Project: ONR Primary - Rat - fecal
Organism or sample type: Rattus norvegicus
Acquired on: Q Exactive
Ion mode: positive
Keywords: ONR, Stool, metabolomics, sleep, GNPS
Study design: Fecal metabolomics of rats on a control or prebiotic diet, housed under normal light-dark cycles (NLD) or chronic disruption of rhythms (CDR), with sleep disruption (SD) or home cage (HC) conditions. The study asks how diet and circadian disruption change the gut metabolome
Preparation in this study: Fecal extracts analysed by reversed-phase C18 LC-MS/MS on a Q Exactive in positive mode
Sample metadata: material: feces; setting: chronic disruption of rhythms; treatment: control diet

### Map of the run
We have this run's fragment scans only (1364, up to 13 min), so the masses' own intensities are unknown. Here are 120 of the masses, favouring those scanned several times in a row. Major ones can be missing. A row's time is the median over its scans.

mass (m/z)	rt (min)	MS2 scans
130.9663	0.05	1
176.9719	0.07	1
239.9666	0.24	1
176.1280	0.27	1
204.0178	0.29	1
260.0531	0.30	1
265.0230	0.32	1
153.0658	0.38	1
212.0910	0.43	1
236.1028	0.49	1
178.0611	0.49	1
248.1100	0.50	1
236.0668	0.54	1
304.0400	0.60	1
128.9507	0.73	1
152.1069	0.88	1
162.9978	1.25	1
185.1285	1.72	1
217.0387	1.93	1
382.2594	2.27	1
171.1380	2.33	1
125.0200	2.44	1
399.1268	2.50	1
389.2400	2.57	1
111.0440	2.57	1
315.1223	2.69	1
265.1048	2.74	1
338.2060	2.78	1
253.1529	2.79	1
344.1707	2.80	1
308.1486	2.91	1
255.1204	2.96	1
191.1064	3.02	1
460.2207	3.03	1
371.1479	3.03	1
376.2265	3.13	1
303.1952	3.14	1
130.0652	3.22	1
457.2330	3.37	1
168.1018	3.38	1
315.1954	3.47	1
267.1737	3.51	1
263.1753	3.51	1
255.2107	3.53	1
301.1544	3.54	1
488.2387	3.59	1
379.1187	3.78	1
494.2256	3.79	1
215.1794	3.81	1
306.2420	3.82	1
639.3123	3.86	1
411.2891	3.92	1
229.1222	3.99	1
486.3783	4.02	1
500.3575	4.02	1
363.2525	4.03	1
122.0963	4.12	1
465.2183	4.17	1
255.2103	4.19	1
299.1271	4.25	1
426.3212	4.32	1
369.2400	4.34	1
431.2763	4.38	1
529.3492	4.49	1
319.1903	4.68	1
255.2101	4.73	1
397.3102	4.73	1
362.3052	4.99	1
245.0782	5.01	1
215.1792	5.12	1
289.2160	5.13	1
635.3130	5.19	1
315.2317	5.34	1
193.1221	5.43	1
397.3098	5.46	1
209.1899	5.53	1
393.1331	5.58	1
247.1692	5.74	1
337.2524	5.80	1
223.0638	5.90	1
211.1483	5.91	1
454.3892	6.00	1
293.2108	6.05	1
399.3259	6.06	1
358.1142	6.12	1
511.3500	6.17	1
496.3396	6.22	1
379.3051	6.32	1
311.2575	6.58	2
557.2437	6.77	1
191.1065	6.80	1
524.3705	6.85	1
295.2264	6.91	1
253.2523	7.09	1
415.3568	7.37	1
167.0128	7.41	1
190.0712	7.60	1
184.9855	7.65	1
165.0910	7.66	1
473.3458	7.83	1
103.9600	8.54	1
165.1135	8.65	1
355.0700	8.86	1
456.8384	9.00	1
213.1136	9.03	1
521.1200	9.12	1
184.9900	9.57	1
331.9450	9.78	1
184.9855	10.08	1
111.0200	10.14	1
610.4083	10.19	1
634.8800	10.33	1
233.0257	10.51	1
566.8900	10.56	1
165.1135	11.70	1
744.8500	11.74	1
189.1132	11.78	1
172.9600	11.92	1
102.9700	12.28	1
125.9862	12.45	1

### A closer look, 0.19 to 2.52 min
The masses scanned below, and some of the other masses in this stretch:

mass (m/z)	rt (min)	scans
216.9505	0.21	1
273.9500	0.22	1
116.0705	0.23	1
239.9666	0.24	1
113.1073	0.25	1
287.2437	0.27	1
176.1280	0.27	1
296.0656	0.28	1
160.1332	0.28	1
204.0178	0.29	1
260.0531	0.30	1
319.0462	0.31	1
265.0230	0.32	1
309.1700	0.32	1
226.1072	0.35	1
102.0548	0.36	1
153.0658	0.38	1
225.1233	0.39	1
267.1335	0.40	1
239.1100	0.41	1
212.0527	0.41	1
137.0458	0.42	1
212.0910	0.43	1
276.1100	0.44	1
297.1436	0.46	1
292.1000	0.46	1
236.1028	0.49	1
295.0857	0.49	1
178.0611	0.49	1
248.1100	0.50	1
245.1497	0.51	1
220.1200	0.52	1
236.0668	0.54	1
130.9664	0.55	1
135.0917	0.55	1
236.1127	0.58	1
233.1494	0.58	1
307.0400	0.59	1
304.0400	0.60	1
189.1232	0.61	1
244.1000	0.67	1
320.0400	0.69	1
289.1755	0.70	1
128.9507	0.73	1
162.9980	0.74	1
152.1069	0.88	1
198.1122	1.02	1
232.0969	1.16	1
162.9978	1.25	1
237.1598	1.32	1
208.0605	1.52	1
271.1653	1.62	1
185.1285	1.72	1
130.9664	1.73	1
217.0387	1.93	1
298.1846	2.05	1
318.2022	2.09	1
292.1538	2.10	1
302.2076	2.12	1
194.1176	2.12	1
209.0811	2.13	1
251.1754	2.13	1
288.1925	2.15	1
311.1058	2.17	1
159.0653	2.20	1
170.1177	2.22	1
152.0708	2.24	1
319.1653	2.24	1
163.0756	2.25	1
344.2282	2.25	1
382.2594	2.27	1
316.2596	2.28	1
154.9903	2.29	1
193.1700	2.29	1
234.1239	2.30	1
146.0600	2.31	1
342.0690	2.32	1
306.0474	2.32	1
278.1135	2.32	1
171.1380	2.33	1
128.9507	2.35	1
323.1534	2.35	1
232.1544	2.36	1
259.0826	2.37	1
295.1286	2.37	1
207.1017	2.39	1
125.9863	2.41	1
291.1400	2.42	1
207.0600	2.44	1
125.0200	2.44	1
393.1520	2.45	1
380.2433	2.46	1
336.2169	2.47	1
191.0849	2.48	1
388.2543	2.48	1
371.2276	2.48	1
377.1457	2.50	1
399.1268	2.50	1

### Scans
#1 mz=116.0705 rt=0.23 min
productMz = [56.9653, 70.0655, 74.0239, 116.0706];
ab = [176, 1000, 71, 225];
Best structure, with high confidence: Proline, O=C(O)C1CCCN1 (C5H9NO2, [M+H]+). (p = 0.92). Class: Carboxylic acids and derivatives.
Peak assignments:
- m/z 70.0655 C4H8N+ pyrrolinium (proline/pyrrolidine immonium)
- m/z 74.0239 C2H4NO2+ (C3H6 lost)
- m/z 116.0706 precursor
Chance of each structure for C5H9NO2 [M+H]+:
- 0.92 Proline, O=C(O)C1CCCN1
- 0.08 not listed

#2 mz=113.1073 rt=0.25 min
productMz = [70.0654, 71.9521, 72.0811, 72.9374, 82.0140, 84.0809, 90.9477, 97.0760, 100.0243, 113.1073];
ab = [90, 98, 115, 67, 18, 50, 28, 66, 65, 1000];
Ion formula C6H13N2+; adduct and structure open. (p = 0.93).
Peak assignments:
- m/z 70.0654 C4H8N+ (C2H5N lost)
- m/z 72.0811 C4H10N+ (C2H3N lost)
- m/z 84.0809 C5H10N+ (CH3N lost)
- m/z 97.0760 C5H9N2+ (CH4 lost)
- m/z 113.1073 precursor

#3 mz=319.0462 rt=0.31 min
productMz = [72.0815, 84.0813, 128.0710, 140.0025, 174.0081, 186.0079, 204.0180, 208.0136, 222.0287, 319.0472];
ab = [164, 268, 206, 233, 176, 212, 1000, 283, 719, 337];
Low-mass fragments fit 128.0710 C6H10NO2+, 84.0813 C5H10N+. Possible markers: 84.0813 (lysine or pipecolate immonium).

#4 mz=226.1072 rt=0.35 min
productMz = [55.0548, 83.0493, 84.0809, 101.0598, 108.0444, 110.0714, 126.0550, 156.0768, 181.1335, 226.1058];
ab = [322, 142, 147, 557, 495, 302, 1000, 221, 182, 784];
Ranked ion formulas (unconfirmed): C11H16NO4+ 0.90. The first would be C11H15NO4 as [M+H]+. Assuming C11H16NO4+: assigned ions: 126.0550 C6H8NO2+, 108.0444 C6H6NO+, 101.0598 C5H9O2+, 84.0809 C5H10N+, 83.0493 C5H7O+, 55.0548 C4H7+.

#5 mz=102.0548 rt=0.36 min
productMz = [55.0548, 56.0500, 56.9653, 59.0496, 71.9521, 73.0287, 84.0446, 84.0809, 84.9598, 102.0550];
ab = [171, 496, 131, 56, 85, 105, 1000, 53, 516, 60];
Ion formula C4H8NO2+; adduct and structure open. (p = 0.99).
Peak assignments:
- m/z 56.0500 C3H6N+ (CH2O2 lost)
- m/z 59.0496 C3H7O+ (HNCO lost)
- m/z 73.0287 C3H5O2+ (CH3N lost)
- m/z 84.0446 C4H6NO+ (H2O lost)
- m/z 102.0550 precursor

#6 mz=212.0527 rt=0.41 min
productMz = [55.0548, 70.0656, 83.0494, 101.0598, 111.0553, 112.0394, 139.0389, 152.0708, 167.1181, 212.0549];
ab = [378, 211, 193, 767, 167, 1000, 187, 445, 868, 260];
[M+Na]+ of C7H11NO5; a weak lead is N-acetyl-dl-glutamic acid, CC(=O)NC(CCC(=O)O)C(=O)O or something close to it. (p = 0.55). Class: Carboxylic acids and derivatives. Another ion of the same compound would help confirm this.
Peak assignments:
- m/z 55.0548 C4H7+
- m/z 70.0656 C4H8N+
- m/z 83.0494 C5H7O+
- m/z 101.0598 C5H9O2+
- m/z 112.0394 C5H6NO2+
- m/z 139.0389 C7H7O3+
- m/z 212.0549 precursor

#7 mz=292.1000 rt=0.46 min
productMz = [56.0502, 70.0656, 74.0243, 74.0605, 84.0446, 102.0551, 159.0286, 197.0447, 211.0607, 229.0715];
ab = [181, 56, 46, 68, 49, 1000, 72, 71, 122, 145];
Low-mass fragments fit 102.0551 C4H8NO2+, 74.0605 C3H8NO+, 70.0656 C4H8N+. Ranked ion formulas (unconfirmed): C15H18NO3S+ 0.29.

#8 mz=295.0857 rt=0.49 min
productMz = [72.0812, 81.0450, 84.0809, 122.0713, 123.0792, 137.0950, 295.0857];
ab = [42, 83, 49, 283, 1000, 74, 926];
Ion C12H15N4O3S+, likely [M+H]+ of C12H14N4O3S; structure open. (p = 0.72).
Peak assignments:
- m/z 72.0812 C4H10N+
- m/z 81.0450 C4H5N2+
- m/z 84.0809 C5H10N+
- m/z 122.0713 C6H8N3+
- m/z 123.0792 C6H9N3+•
- m/z 295.0857 precursor
Chance of each structure for C12H14N4O3S [M+H]+:
- 0.13 Cc1ncc(Cn2c(C)c(CC(=O)O)sc2=O)c(N)n1 (in silico)
- 0.87 not listed

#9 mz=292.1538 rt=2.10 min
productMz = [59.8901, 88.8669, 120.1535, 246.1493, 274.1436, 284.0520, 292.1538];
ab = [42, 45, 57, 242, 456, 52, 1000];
Ion C16H22NO4+, likely [M+H]+ of C16H21NO4; structure open. (p = 0.91).
Peak assignments:
- m/z 246.1493 C15H20NO2+ (CH2O2 lost)
- m/z 274.1436 C16H20NO3+ (H2O lost)
- m/z 292.1538 precursor

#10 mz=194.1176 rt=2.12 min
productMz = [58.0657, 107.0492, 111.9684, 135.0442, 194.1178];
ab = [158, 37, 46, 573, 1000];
[M]+ of C11H16NO2; a weak lead is (4-carboxyphenyl)methyl-trimethylazanium, C[N+](C)(C)Cc1ccc(C(=O)O)cc1 or something close to it. (p = 0.52).
Peak assignments:
- m/z 58.0657 C3H8N+
- m/z 107.0492 C7H7O+ (C4H9NO lost)
- m/z 135.0442 C8H7O2+ (C3H9N lost)
- m/z 194.1178 precursor
Chance of each structure for C11H16NO2 [M]+:
- 0.48 (4-carboxyphenyl)methyl-trimethylazanium, C[N+](C)(C)Cc1ccc(C(=O)O)cc1
- 0.06 (3-carboxyphenyl)methyl-trimethylazanium, C[N+](C)(C)Cc1cccc(C(=O)O)c1
- 0.46 not listed

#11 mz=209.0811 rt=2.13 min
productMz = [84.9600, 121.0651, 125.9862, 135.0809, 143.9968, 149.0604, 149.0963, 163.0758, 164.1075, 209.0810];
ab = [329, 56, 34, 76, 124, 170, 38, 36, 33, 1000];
Tentative composition C11H13O4+. A better scan would help confirm this.

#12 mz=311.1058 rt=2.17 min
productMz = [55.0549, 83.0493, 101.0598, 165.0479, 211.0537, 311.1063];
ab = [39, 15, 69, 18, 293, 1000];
Ranked ion formulas (unconfirmed): C14H19N2O4S+ 0.76; C22H15O2+ 0.24. The first would be C14H18N2O4S as [M+H]+. Assuming C14H19N2O4S+: fragments: 211.0537 C9H11N2O2S+, 165.0479 C8H9N2S+, 101.0598 C5H9O2+, 83.0493 C5H7O+, 55.0549 C4H7+.

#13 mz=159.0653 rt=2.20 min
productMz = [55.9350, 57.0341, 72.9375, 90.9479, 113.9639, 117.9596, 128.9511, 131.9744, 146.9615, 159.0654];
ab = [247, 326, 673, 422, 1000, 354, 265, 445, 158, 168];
Tentative composition C7H11O4+. This spectrum alone may not be enough to confirm it. Much of the strong signal is not assigned to this ion.

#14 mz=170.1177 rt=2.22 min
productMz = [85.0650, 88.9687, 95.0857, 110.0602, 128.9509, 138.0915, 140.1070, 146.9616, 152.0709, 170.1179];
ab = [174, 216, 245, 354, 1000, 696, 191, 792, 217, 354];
Ion C9H16NO2+, likely [M+H]+ of C9H15NO2; structure open.

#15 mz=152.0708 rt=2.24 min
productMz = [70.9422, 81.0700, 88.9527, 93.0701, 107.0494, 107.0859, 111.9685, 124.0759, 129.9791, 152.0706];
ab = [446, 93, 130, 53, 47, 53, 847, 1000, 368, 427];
Losses from the precursor: CO to 124.0759. Low-mass fragments fit 124.0759 C7H10NO+, 93.0701 C7H9+, 81.0700 C6H9+.

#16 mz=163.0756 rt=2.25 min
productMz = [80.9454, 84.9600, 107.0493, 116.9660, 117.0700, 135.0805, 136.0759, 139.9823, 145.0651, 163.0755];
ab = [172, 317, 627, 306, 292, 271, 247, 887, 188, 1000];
Ion formula C10H11O2+; adduct and structure open.

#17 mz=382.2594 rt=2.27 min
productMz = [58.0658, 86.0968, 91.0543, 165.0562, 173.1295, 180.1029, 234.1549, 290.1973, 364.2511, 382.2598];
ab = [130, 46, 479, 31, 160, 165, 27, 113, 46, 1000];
Tentative composition C21H36NO5+. A better scan would help confirm this. (p = 0.74).
Peak assignments:
- m/z 58.0658 C3H8N+
- m/z 86.0968 C5H12N+
- m/z 91.0543 C7H7+
- m/z 180.1029 C10H14NO2+
- m/z 290.1973 C14H28NO5+ (C7H8 lost)
- m/z 382.2598 precursor

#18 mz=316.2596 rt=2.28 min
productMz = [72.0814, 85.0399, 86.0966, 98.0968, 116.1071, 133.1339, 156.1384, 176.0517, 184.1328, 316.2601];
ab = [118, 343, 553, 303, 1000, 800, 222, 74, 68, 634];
Ion C16H34N3O3+, likely [M+H]+ of C16H33N3O3; structure open. (p = 0.78). Class: Carboxylic acids and derivatives. A better scan would help confirm this.
Peak assignments:
- m/z 72.0814 C4H10N+
- m/z 85.0399 C3H5N2O+
- m/z 86.0966 C5H12N+
- m/z 98.0968 C6H12N+
- m/z 116.1071 C6H14NO+
- m/z 133.1339 C6H17N2O+
- m/z 156.1384 C9H18NO+
- m/z 184.1328 C10H18NO2+
- m/z 316.2601 precursor

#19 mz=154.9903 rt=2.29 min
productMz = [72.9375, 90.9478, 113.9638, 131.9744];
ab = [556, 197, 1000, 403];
Likely inorganic or metal-containing ion. (p = 0.80)

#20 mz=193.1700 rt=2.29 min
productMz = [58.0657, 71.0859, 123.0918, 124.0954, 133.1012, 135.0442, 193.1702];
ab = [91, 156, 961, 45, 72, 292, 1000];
Tentative composition C12H21N2+. (p = 0.88).
Peak assignments:
- m/z 58.0657 C3H8N+
- m/z 71.0859 C5H11+
- m/z 123.0918 C7H11N2+ (C5H10 lost)
- m/z 133.1012 C10H13+ (C2H8N2 lost)
- m/z 193.1702 precursor

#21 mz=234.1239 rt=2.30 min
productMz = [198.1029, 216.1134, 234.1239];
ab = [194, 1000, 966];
Ion C12H16N3O2+, likely [M+H]+ of C12H15N3O2; structure open. A better scan would help confirm this. (p = 0.74).
Peak assignments:
- m/z 198.1029 C12H12N3+ (2 H2O lost)
- m/z 216.1134 C12H14N3O+ (H2O lost)
- m/z 234.1239 precursor

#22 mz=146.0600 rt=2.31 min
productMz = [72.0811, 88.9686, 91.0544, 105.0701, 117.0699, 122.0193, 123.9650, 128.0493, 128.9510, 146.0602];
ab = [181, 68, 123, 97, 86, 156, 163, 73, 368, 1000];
Tentative composition C9H8NO+.

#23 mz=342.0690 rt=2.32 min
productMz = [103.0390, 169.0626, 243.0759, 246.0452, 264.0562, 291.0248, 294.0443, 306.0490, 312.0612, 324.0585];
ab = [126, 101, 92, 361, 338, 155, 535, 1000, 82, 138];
Losses from the precursor: H2O to 324.0585, 2 H2O to 306.0490. Low-mass fragments fit 103.0390 C4H7O3+.

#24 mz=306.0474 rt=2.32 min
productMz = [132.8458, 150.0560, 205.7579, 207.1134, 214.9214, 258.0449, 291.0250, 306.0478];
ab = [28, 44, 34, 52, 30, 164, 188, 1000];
Losses from the precursor: CH4S to 258.0449.

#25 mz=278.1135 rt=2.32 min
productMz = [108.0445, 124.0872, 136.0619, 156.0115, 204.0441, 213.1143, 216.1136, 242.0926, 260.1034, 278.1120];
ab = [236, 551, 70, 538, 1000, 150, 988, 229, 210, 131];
Ion formula C13H16N3O4+; adduct and structure open. A better scan would help confirm this. (p = 0.97).
Peak assignments:
- m/z 108.0445 C6H6NO+
- m/z 124.0872 C6H10N3+
- m/z 216.1136 C12H14N3O+ (CH2O3 lost)
- m/z 242.0926 C13H12N3O2+ (2 H2O lost)
- m/z 260.1034 C13H14N3O3+ (H2O lost)
- m/z 278.1120 precursor

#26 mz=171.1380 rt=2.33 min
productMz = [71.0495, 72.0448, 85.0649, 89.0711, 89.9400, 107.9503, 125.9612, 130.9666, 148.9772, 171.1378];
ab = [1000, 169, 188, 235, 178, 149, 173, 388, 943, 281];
A weak lead: FA 10:1, C10H18O2, [M+H]+. Much of the strong signal is not assigned to this ion.

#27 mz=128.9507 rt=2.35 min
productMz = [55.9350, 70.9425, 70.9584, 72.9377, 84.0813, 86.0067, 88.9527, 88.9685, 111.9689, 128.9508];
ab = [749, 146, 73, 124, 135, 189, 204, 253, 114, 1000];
Likely inorganic or metal-containing ion. (p = 0.80)

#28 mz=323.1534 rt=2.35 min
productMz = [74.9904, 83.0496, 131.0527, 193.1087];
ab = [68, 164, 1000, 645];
Ranked ion formulas (unconfirmed): C15H23N4O2S+ 0.74. The first would be C15H22N4O2S as [M+H]+. Assuming C15H23N4O2S+: assigned product ions: 193.1087 C9H13N4O+, 131.0527 C6H11OS+, 83.0496 C5H7O+, 74.9904 C2H3OS+.

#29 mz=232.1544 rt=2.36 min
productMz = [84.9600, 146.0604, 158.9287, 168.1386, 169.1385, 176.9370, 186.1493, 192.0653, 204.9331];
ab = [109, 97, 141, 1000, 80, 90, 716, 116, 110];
Tentative composition C11H22NO4+. (p = 0.90). Class: Carboxylic acids and derivatives. A better scan would help confirm this.
Peak assignments:
- m/z 168.1386 C10H18NO+ (CH2O2 + H2O lost)
- m/z 186.1493 C10H20NO2+ (CH2O2 lost)

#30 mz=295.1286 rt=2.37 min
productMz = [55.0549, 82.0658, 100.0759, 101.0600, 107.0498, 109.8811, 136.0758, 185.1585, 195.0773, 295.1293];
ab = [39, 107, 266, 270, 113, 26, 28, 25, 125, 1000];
Tentative composition C14H19N2O5+. (p = 0.69).
Peak assignments:
- m/z 55.0549 C4H7+
- m/z 82.0658 C5H8N+
- m/z 100.0759 C5H10NO+
- m/z 101.0600 C5H9O2+
- m/z 107.0498 C7H7O+
- m/z 136.0758 C8H10NO+
- m/z 195.0773 C9H11N2O3+
- m/z 295.1293 precursor

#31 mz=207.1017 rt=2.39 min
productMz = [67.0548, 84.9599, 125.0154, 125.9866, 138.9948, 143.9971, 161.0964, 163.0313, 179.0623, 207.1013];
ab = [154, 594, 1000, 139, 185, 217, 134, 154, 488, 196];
Ion formula C12H15O3+; adduct and structure open. A better scan would help confirm this. Much of the strong signal is not assigned to this ion.

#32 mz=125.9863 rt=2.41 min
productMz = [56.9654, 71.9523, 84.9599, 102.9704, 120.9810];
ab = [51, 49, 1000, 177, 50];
Probably not a sample metabolite as such: calcium adduct ion, CaC3H4NO2+. (p = 0.65)

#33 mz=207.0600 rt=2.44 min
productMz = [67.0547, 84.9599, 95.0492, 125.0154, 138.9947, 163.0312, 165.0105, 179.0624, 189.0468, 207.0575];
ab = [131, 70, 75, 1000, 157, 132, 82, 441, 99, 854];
Low-mass fragments fit 95.0492 C6H7O+, 67.0547 C5H7+.

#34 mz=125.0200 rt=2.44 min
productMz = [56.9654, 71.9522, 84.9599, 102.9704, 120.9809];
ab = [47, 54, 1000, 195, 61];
Likely inorganic or metal-containing ion. (p = 0.80)

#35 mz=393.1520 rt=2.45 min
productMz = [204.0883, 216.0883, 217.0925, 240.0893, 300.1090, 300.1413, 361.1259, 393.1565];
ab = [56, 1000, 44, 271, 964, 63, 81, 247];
[M+H]+ of C16H20N6O6; best candidate, uncertain: COC(=O)NC(C(=O)OC)C(O)Cc1c(C)nc2n(C)c3nc[nH]c3c(=O)n12. (p = 0.66). Class: Carboxylic acids and derivatives.
Peak assignments:
- m/z 204.0883 C9H10N5O+
- m/z 216.0883 C10H10N5O+
- m/z 240.0893 C14H12N2O2+•
- m/z 300.1090 C14H14N5O3+ (C2H7NO3 lost)
- m/z 361.1259 C15H17N6O5+ (CH4O lost)
- m/z 393.1565 precursor
Chance of each structure for C16H20N6O6 [M+H]+:
- 0.66 COC(=O)NC(C(=O)OC)C(O)Cc1c(C)nc2n(C)c3nc[nH]c3c(=O)n12
- 0.03 COC(=O)NC(CC(O)c1c(C)nc2n(C)c3nc[nH]c3c(=O)n12)C(=O)OC (in silico)
- 0.31 not listed

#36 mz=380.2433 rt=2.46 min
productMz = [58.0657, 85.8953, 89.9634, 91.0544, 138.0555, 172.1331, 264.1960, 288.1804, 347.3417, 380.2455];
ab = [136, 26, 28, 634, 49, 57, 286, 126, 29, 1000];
Tentative composition C21H34NO5+. (p = 0.79).
Peak assignments:
- m/z 58.0657 C3H8N+
- m/z 91.0544 C7H7+
- m/z 138.0555 C7H8NO2+
- m/z 172.1331 C9H18NO2+
- m/z 264.1960 C16H26NO2+
- m/z 288.1804 C14H26NO5+ (C7H8 lost)
- m/z 380.2455 precursor

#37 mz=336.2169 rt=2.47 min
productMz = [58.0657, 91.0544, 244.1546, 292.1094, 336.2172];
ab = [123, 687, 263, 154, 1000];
Tentative composition C19H30NO4+. (p = 0.74).
Peak assignments:
- m/z 58.0657 C3H8N+
- m/z 91.0544 C7H7+
- m/z 244.1546 C12H22NO4+ (C7H8 lost)
- m/z 336.2172 precursor

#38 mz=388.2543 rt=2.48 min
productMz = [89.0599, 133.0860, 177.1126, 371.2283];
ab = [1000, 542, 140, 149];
[M+NH4]+ of C16H34O9, probably Octaethylene glycol, OCCOCCOCCOCCOCCOCCOCCOCCO. (p = 0.82). Class: Organooxygen compounds.
Peak assignments:
- m/z 89.0599 C4H9O2+ (piece *CCOCCO)
- m/z 133.0860 C6H13O3+ (piece *CCOCCOCCO)
- m/z 177.1126 C8H17O4+ (piece *CCOCCOCCOCCO)
- m/z 371.2283 C16H35O9+ (NH3 lost)
Chance of each structure for C16H34O9 [M+NH4]+:
- 0.82 Octaethylene glycol, OCCOCCOCCOCCOCCOCCOCCOCCO
- 0.18 not listed

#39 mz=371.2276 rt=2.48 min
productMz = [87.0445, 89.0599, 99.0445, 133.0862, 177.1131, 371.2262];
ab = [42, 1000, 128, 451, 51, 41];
Comes out with scan 38, and the two masses fit one molecule, C16H34O9, as [M+NH4]+ there and [M+H]+ here. Best structure, with high confidence: Octaethylene glycol, OCCOCCOCCOCCOCCOCCOCCOCCO (C16H34O9, [M+H]+). (p = 0.91). Class: Organooxygen compounds.
Peak assignments:
- m/z 87.0445 C4H7O2+
- m/z 89.0599 C4H9O2+ (piece *CCOCCO)
- m/z 99.0445 C5H7O2+
- m/z 133.0862 C6H13O3+ (piece *CCOCCOCCO)
- m/z 177.1131 C8H17O4+ (piece *CCOCCOCCOCCO)
- m/z 371.2262 precursor
Chance of each structure for C16H34O9 [M+H]+:
- 0.91 Octaethylene glycol, OCCOCCOCCOCCOCCOCCOCCOCCO
- 0.09 not listed

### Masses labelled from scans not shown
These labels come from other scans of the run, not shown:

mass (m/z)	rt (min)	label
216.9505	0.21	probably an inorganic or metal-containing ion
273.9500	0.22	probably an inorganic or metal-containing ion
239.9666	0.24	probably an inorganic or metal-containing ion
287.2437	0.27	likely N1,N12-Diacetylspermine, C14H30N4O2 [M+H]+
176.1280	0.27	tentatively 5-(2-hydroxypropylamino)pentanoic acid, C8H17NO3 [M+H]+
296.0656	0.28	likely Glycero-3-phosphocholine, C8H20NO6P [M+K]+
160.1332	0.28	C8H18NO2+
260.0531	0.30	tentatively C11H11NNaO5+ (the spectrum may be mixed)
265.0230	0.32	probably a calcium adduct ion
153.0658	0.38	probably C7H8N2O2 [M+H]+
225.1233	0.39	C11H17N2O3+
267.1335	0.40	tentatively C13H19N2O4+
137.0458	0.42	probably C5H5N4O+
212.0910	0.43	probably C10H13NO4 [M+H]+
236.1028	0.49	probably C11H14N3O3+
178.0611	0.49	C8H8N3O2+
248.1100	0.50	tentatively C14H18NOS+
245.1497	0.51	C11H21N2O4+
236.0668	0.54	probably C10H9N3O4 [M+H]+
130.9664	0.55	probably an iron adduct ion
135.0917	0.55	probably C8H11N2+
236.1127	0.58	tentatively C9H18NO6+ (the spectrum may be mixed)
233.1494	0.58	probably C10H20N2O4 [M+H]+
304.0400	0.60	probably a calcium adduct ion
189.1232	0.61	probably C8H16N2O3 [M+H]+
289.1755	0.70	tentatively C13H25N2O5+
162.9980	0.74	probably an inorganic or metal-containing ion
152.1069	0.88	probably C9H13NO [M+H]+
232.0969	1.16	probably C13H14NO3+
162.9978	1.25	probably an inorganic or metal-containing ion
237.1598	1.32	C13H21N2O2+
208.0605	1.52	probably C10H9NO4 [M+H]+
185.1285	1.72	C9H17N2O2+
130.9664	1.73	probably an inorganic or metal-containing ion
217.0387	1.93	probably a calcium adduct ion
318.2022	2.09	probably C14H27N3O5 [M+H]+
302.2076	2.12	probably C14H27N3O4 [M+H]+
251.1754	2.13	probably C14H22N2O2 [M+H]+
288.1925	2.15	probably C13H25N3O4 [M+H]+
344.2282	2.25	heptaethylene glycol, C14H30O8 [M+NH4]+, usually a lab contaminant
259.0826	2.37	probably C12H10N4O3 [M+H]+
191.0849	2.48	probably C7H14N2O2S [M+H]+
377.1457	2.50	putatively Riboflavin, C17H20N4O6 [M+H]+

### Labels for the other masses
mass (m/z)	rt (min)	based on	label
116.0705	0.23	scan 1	Proline, C5H9NO2 [M+H]+
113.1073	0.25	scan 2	C6H13N2+
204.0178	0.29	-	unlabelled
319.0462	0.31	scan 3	unlabelled
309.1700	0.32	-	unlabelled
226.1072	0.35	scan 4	unlabelled
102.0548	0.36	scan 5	C4H8NO2+
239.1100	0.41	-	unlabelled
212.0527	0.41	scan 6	tentatively N-acetyl-dl-glutamic acid or an isomer, C7H11NO5 [M+Na]+
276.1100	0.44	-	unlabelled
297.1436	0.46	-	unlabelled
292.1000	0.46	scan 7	unlabelled
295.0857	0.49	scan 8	probably C12H14N4O3S [M+H]+
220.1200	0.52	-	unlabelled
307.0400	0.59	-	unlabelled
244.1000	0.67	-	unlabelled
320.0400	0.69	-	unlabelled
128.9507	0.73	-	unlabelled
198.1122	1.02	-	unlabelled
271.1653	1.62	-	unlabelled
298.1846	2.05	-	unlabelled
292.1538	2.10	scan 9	probably C16H21NO4 [M+H]+
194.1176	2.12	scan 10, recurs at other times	tentatively (4-carboxyphenyl)methyl-trimethylazanium or an isomer, C11H16NO2 [M]+, usually a lab contaminant (perhaps background, or a peak's tail)
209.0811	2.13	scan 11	tentatively C11H13O4+
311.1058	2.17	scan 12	unlabelled
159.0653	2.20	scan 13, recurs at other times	tentatively C7H11O4+ (the spectrum may be mixed) (perhaps background, or a peak's tail)
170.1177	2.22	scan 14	probably C9H15NO2 [M+H]+
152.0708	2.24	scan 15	unlabelled
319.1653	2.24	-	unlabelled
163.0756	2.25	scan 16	probably C10H11O2+
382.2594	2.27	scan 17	tentatively C21H36NO5+
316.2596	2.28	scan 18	probably C16H33N3O3 [M+H]+
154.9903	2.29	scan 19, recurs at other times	probably an inorganic or metal-containing ion (perhaps background, or a peak's tail)
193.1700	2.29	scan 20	tentatively C12H21N2+
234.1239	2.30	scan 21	probably C12H15N3O2 [M+H]+
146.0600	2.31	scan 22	tentatively C9H8NO+
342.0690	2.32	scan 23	unlabelled
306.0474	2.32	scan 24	unlabelled
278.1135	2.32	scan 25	probably C13H16N3O4+
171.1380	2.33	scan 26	tentatively FA 10:1, C10H18O2 [M+H]+ (the spectrum may be mixed)
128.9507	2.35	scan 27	probably an inorganic or metal-containing ion
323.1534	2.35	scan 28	unlabelled
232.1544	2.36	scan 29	tentatively C11H22NO4+
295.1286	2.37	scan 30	tentatively C14H19N2O5+
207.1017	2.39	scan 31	probably C12H15O3+ (the spectrum may be mixed)
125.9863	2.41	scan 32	probably a calcium adduct ion
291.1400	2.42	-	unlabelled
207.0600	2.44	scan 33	unlabelled
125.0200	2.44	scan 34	probably an inorganic or metal-containing ion
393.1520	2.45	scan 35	tentatively COC(=O)NC(C(=O)OC)C(O)Cc1c(C)nc2n(C)c3nc[nH]c3c(=O)n12, C16H20N6O6 [M+H]+
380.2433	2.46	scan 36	tentatively C21H34NO5+
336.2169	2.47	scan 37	tentatively C19H30NO4+
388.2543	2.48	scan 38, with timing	probably [M+NH4]+ of the molecule that gives 371.2276 (Octaethylene glycol), usually a lab contaminant
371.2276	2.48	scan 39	Octaethylene glycol, C16H34O9 [M+H]+, usually a lab contaminant
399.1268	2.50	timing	probably [M+Na]+ of the molecule that gives 377.1457 (putatively Riboflavin)

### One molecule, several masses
- At 2.48 min, 2 masses probably come from one molecule, Octaethylene glycol (C16H34O9), usually a lab contaminant: 371.2276 [M+H]+ and 388.2543 [M+NH4]+.
- At 2.50 min, 2 masses probably come from one molecule, putatively Riboflavin (C17H20N4O6): 377.1457 [M+H]+ and 399.1268 [M+Na]+.